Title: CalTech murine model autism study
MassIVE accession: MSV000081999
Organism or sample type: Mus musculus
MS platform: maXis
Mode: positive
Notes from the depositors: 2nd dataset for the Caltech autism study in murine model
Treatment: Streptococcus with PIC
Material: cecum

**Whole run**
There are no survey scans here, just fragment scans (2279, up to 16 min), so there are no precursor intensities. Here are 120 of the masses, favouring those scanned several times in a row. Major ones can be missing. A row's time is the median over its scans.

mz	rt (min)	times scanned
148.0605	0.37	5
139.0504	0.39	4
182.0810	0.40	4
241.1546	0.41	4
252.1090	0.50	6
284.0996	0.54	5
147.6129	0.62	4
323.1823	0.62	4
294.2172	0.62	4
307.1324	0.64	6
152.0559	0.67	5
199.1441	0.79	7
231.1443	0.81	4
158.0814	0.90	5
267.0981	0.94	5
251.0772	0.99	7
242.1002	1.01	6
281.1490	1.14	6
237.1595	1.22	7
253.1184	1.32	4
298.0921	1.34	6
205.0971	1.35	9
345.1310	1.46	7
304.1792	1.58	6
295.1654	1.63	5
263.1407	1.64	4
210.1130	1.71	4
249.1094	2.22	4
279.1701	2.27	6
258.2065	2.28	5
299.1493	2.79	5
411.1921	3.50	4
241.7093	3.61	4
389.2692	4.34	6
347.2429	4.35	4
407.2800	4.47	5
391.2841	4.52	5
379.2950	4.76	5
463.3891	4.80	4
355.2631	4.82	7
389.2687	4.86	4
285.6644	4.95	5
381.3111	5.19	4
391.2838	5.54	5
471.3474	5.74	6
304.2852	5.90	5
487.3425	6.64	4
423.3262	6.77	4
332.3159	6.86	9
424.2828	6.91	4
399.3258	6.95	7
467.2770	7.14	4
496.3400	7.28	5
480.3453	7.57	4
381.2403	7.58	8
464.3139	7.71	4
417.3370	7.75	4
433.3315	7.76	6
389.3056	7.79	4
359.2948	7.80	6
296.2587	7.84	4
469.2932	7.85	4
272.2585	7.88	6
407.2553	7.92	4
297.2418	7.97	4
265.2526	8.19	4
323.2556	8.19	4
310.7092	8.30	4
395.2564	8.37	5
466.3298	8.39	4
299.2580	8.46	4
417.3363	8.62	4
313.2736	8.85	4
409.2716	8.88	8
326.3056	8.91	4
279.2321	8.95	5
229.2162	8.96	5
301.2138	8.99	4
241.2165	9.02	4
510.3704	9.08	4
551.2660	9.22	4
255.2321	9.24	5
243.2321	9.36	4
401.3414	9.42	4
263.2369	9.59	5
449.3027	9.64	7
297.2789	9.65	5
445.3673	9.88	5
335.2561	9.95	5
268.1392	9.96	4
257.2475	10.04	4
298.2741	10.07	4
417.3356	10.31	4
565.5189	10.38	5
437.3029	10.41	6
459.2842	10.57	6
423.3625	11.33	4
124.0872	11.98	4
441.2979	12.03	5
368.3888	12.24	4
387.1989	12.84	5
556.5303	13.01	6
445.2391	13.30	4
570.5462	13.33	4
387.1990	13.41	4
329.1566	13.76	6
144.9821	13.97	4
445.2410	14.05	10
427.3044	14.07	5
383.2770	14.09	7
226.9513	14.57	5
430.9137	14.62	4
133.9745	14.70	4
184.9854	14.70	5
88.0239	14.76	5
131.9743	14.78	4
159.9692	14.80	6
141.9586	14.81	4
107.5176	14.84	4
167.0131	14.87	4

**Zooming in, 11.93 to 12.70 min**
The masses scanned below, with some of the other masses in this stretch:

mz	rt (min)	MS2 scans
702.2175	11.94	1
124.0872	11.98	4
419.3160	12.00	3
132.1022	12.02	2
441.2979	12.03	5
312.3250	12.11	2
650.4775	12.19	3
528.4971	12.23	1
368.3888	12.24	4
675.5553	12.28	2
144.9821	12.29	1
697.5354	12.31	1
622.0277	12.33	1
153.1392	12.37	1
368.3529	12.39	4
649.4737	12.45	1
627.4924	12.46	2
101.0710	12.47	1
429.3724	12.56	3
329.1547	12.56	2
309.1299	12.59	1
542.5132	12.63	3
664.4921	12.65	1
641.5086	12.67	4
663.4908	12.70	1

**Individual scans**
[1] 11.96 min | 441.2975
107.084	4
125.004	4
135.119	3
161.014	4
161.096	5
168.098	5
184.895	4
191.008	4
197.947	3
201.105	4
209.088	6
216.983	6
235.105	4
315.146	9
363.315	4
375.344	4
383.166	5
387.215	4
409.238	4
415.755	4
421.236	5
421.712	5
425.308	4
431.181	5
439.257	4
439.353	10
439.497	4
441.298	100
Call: Ion formula probably C26H42NaO4+. This ion alone may not settle the call.

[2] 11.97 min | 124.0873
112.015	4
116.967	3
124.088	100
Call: Ion formula probably C6H10N3+. This scan alone may not settle the call.

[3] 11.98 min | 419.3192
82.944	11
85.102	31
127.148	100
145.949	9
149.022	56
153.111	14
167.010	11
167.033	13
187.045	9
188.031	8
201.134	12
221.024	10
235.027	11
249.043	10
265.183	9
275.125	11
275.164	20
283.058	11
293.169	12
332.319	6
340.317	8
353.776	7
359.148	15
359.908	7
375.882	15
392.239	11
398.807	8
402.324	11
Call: C26H43O4+; most likely C26H42O4 as [M+H]+. No structure assigned. This scan alone may not settle the call.
Candidates for C26H42O4 [M+H]+, with the chance of each: Diisononyl phthalate, CC(C)CCCCCCOC(=O)c1ccccc1C(=O)OCCCCCCC(C)C (0.09); bis(2,5-dimethylheptan-4-yl) benzene-1,2-dicarboxylate, CCC(C)C(CC(C)C)OC(=O)c1ccccc1C(=O)OC(CC(C)C)C(C)CC (0.03); Octyl decyl phthalate, CCCCCCCCCCOC(=O)c1ccccc1C(=O)OCCCCCCCC (0.03); other (0.85)
Peaks: 275.164 C17H23O3+; 167.033 C8H7O4+; 149.022 C8H5O3+; 127.148 C9H19+; 85.102 C6H13+

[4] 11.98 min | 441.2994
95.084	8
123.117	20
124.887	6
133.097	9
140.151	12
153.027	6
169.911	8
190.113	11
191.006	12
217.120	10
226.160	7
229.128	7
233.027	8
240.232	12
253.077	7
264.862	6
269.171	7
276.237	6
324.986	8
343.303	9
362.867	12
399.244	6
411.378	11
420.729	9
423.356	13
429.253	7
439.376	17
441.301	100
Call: Appears at about the same time as scan 3, and the two masses fit one molecule, C26H42O4, as [M+H]+ there and [M+Na]+ here. So this ion is probably C26H42NaO4+.

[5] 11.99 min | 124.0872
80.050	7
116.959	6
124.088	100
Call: C6H10N3+; most likely C6H9N3 as [M+H]+. No structure assigned. This scan alone may not settle the call.
Candidates for C6H9N3 [M+H]+, with the chance of each: benzene-1,3,5-triamine, Nc1cc(N)cc(N)c1 (0.20); benzene-1,2,4-triamine, Nc1ccc(N)c(N)c1 (0.04); other (0.76)
Peaks: 124.088 C6H10N3+ precursor; 80.050 C5H6N+

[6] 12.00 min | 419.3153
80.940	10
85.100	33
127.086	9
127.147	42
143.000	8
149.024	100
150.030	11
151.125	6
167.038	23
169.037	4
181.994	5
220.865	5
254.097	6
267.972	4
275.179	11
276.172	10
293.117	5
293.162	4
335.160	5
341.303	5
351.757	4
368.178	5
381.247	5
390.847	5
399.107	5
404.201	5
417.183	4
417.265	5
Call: C26H43O4+; most likely C26H42O4 as [M+H]+. No structure assigned.
Candidates for C26H42O4 [M+H]+, with the chance of each: Diisononyl phthalate, CC(C)CCCCCCOC(=O)c1ccccc1C(=O)OCCCCCCC(C)C (0.24); Octyl decyl phthalate, CCCCCCCCCCOC(=O)c1ccccc1C(=O)OCCCCCCCC (0.05); Dinonyl phthalate, CCCCCCCCCOC(=O)c1ccccc1C(=O)OCCCCCCCCC (0.04); Bis(3,5,5-trimethylhexyl) phthalate, CC(CCOC(=O)c1ccccc1C(=O)OCCC(C)CC(C)(C)C)CC(C)(C)C (0.03); other (0.64)
Peaks: 149.024 C8H5O3+; 85.100 C6H13+

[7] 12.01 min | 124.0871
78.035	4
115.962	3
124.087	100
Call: C6H10N3+; most likely C6H9N3 as [M+H]+. No structure assigned. This scan alone may not settle the call.
Candidates for C6H9N3 [M+H]+, with the chance of each: pyridin-3-ylmethanediamine, NC(N)c1cccnc1 (0.16); 1H-1,4-diazepin-2-ylmethanamine, NCC1=CN=CC=CN1 (0.08); benzene-1,3,5-triamine, Nc1cc(N)cc(N)c1 (0.08); other (0.68)
Peaks: 124.087 C6H10N3+ precursor; 78.035 C5H4N+

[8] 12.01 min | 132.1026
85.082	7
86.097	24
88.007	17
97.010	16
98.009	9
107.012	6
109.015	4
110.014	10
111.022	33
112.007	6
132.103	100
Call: C6H14NO2+; most likely C6H13NO2 as [M+H]+. No structure assigned.

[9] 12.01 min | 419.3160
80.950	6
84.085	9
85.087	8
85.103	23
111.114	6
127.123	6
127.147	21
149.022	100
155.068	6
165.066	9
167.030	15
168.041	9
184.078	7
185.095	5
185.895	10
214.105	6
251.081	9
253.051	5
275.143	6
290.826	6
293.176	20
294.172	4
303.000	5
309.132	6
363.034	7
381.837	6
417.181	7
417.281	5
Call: C26H43O4+; most likely C26H42O4 as [M+H]+. No structure assigned.
Peaks: 293.176 C17H25O4+; 185.095 C13H13O+; 149.022 C8H5O3+; 127.147 C9H19+

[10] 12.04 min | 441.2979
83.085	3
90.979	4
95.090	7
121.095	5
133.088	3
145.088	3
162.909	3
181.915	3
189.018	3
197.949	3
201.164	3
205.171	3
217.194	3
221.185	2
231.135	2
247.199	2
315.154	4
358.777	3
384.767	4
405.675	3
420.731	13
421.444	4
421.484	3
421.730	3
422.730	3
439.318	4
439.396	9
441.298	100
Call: Appears at about the same time as scan 3, and the two masses fit one molecule, C26H42O4, as [M+H]+ there and [M+Na]+ here. That would make the ion C26H42NaO4+.

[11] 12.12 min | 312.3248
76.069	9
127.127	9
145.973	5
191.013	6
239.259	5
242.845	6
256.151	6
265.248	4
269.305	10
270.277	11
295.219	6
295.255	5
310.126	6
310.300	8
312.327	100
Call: Ion formula probably C20H42NO+. This scan alone may not settle the call.

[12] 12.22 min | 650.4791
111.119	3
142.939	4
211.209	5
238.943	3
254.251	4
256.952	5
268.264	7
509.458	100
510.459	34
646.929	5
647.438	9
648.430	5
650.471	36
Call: Composition C34H69NO8P+; not identified further. Likely class: Glycerophospholipids. This scan alone may not settle the call.
Peaks: 650.471 C34H69NO8P+ precursor; 509.458 C32H61O4+; 268.264 C17H34NO+

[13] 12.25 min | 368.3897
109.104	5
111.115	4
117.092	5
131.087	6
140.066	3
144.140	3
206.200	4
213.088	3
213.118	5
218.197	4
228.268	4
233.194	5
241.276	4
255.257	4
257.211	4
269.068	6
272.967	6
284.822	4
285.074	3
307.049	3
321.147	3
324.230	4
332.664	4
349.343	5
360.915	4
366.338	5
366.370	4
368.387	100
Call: Ion formula probably C24H50NO+. This scan alone may not settle the call.

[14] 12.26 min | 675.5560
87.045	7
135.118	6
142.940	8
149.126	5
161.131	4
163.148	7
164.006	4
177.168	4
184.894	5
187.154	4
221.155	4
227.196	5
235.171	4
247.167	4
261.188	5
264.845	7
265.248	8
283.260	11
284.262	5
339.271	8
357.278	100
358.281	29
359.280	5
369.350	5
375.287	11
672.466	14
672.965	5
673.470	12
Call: Ion formula probably C42H75O6+.
Peaks: 375.287 C24H39O3+; 369.350 C27H45+; 357.278 C24H37O2+; 339.271 C24H35O+; 163.148 C12H19+; 135.118 C10H15+; 87.045 C4H7O2+

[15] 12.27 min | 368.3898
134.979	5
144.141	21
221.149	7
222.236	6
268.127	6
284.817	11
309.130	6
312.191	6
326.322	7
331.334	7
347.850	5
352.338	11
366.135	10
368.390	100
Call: Ion formula probably C24H50NO+. This scan alone may not settle the call.

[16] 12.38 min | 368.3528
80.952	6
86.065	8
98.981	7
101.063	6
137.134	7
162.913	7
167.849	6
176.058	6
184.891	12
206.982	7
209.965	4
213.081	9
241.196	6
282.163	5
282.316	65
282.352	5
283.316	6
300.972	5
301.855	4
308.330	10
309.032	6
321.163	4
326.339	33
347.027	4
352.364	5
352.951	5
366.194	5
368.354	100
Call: Ion formula probably C23H46NO2+.
Peaks: 368.354 C23H46NO2+ precursor; 326.339 C21H44NO+; 308.330 C21H42N+; 282.316 C19H40N+

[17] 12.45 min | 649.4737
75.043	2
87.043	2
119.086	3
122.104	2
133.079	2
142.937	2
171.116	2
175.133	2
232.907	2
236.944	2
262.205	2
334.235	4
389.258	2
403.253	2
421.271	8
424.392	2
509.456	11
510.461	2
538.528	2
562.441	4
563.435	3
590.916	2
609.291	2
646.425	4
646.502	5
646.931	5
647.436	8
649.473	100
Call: C35H66N2NaO7+; most likely C35H66N2O7 as [M+Na]+. No structure assigned. Likely class: Carboxylic acids and derivatives. This ion alone may not settle the call.
Peaks: 649.473 C35H66N2NaO7+ precursor; 562.441 C32H61NNaO5+; 424.392 C28H51NNa+; 421.271 C21H38N2NaO5+; 334.235 C18H33NNaO3+; 175.133 C9H19O3+; 171.116 C13H15+; 119.086 C9H11+; 87.043 C4H7O2+; 75.043 C3H7O2+

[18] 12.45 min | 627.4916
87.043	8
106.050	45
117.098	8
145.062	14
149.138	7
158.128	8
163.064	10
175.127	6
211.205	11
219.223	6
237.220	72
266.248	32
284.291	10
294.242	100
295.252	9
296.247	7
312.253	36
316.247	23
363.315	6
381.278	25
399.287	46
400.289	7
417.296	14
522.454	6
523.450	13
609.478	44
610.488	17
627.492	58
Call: Comes out with scan 17, and together they fit one molecule, C35H66N2O7, as [M+Na]+ there and [M+H]+ here. That would make the ion C35H67N2O7+.
Candidates for C35H66N2O7 [M+H]+, with the chance of each: NAGlySer 14:0/16:0, CCCCCCCCCCCCCC(=O)OC(CCCCCCCC)CCCCCCC(=O)NCC(=O)NC(CO)C(=O)O (0.08); CCCCCCCCCCCCCC(=O)OC(CCCCCCCCCCCCC)CC(=O)NCC(=O)NC(CO)C(=O)O (in silico) (0.04); CC(C)CCCCCCCCCCC(=O)OC(CCCCCCCCCCC(C)C)CC(=O)NCC(=O)NC(CO)C(=O)O (in silico) (0.04); other (0.84)
Peaks: 627.492 C35H67N2O7+ precursor; 523.450 C31H59N2O4+; 522.454 C32H60NO4+; 417.296 C21H41N2O6+; 399.287 C21H39N2O5+; 381.278 C21H37N2O4+; 316.247 C17H34NO4+; 312.253 C18H34NO3+; 294.242 C18H32NO2+; 266.248 C17H32NO+; 237.220 C16H29O+; 211.205 C14H27O+; 145.062 C5H9N2O3+; 106.050 C3H8NO3+; 87.043 C4H7O2+

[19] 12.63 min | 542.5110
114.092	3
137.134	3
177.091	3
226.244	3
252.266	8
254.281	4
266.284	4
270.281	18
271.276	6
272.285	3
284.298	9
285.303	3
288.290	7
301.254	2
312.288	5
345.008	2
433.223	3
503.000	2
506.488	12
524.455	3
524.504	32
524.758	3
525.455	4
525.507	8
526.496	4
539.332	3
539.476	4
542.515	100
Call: C33H68NO4+; most likely C33H67NO4 as [M+H]+. No structure assigned. Likely class: Sphingolipids.
Peaks: 542.515 C33H68NO4+ precursor; 524.504 C33H66NO3+; 312.288 C19H38NO2+; 288.290 C17H38NO2+; 270.281 C17H36NO+; 266.284 C18H36N+; 114.092 C6H12NO+

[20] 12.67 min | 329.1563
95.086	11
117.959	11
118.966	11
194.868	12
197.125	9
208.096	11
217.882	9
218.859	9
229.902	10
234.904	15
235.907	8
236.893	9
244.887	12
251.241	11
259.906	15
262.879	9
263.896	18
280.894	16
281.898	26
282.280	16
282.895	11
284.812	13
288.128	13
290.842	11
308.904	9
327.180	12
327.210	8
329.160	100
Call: Fragments with one fitting formula: 95.086 C7H11+.

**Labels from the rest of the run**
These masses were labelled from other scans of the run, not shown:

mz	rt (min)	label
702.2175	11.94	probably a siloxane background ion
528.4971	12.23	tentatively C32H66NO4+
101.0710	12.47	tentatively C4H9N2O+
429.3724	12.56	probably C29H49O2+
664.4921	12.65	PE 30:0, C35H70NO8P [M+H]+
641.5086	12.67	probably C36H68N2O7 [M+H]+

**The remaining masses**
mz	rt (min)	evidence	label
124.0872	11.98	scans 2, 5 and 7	probably C6H9N3 [M+H]+
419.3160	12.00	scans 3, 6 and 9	probably C26H42O4 [M+H]+
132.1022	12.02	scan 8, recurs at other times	probably C6H13NO2 [M+H]+ (perhaps background, or a peak's tail)
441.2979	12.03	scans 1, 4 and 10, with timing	probably [M+Na]+ of the molecule that gives 419.3160 (C26H42O4)
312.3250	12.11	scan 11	tentatively C20H42NO+
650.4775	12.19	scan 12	probably C34H69NO8P+
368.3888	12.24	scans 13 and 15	tentatively C24H50NO+
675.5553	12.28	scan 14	tentatively C42H75O6+
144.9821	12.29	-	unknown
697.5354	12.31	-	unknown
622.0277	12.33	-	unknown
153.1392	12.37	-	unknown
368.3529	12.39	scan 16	tentatively C23H46NO2+
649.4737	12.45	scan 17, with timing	probably [M+Na]+ of the molecule that gives 627.4924 (C35H66N2O7)
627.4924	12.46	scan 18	probably C35H66N2O7 [M+H]+
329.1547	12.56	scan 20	unknown
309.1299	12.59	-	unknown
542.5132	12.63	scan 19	probably C33H67NO4 [M+H]+
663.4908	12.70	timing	probably [M+Na]+ of the molecule that gives 641.5086 (C36H68N2O7)

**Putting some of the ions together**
- At 12.00 min, 2 masses probably come from one molecule, C26H42O4: 419.3160 [M+H]+ and 441.2979 [M+Na]+.
- At 12.46 min, 2 masses probably come from one molecule, C35H66N2O7: 627.4924 [M+H]+ and 649.4737 [M+Na]+.
- At 12.67 min, 2 masses probably come from one molecule, C36H68N2O7: 641.5086 [M+H]+ and 663.4908 [M+Na]+.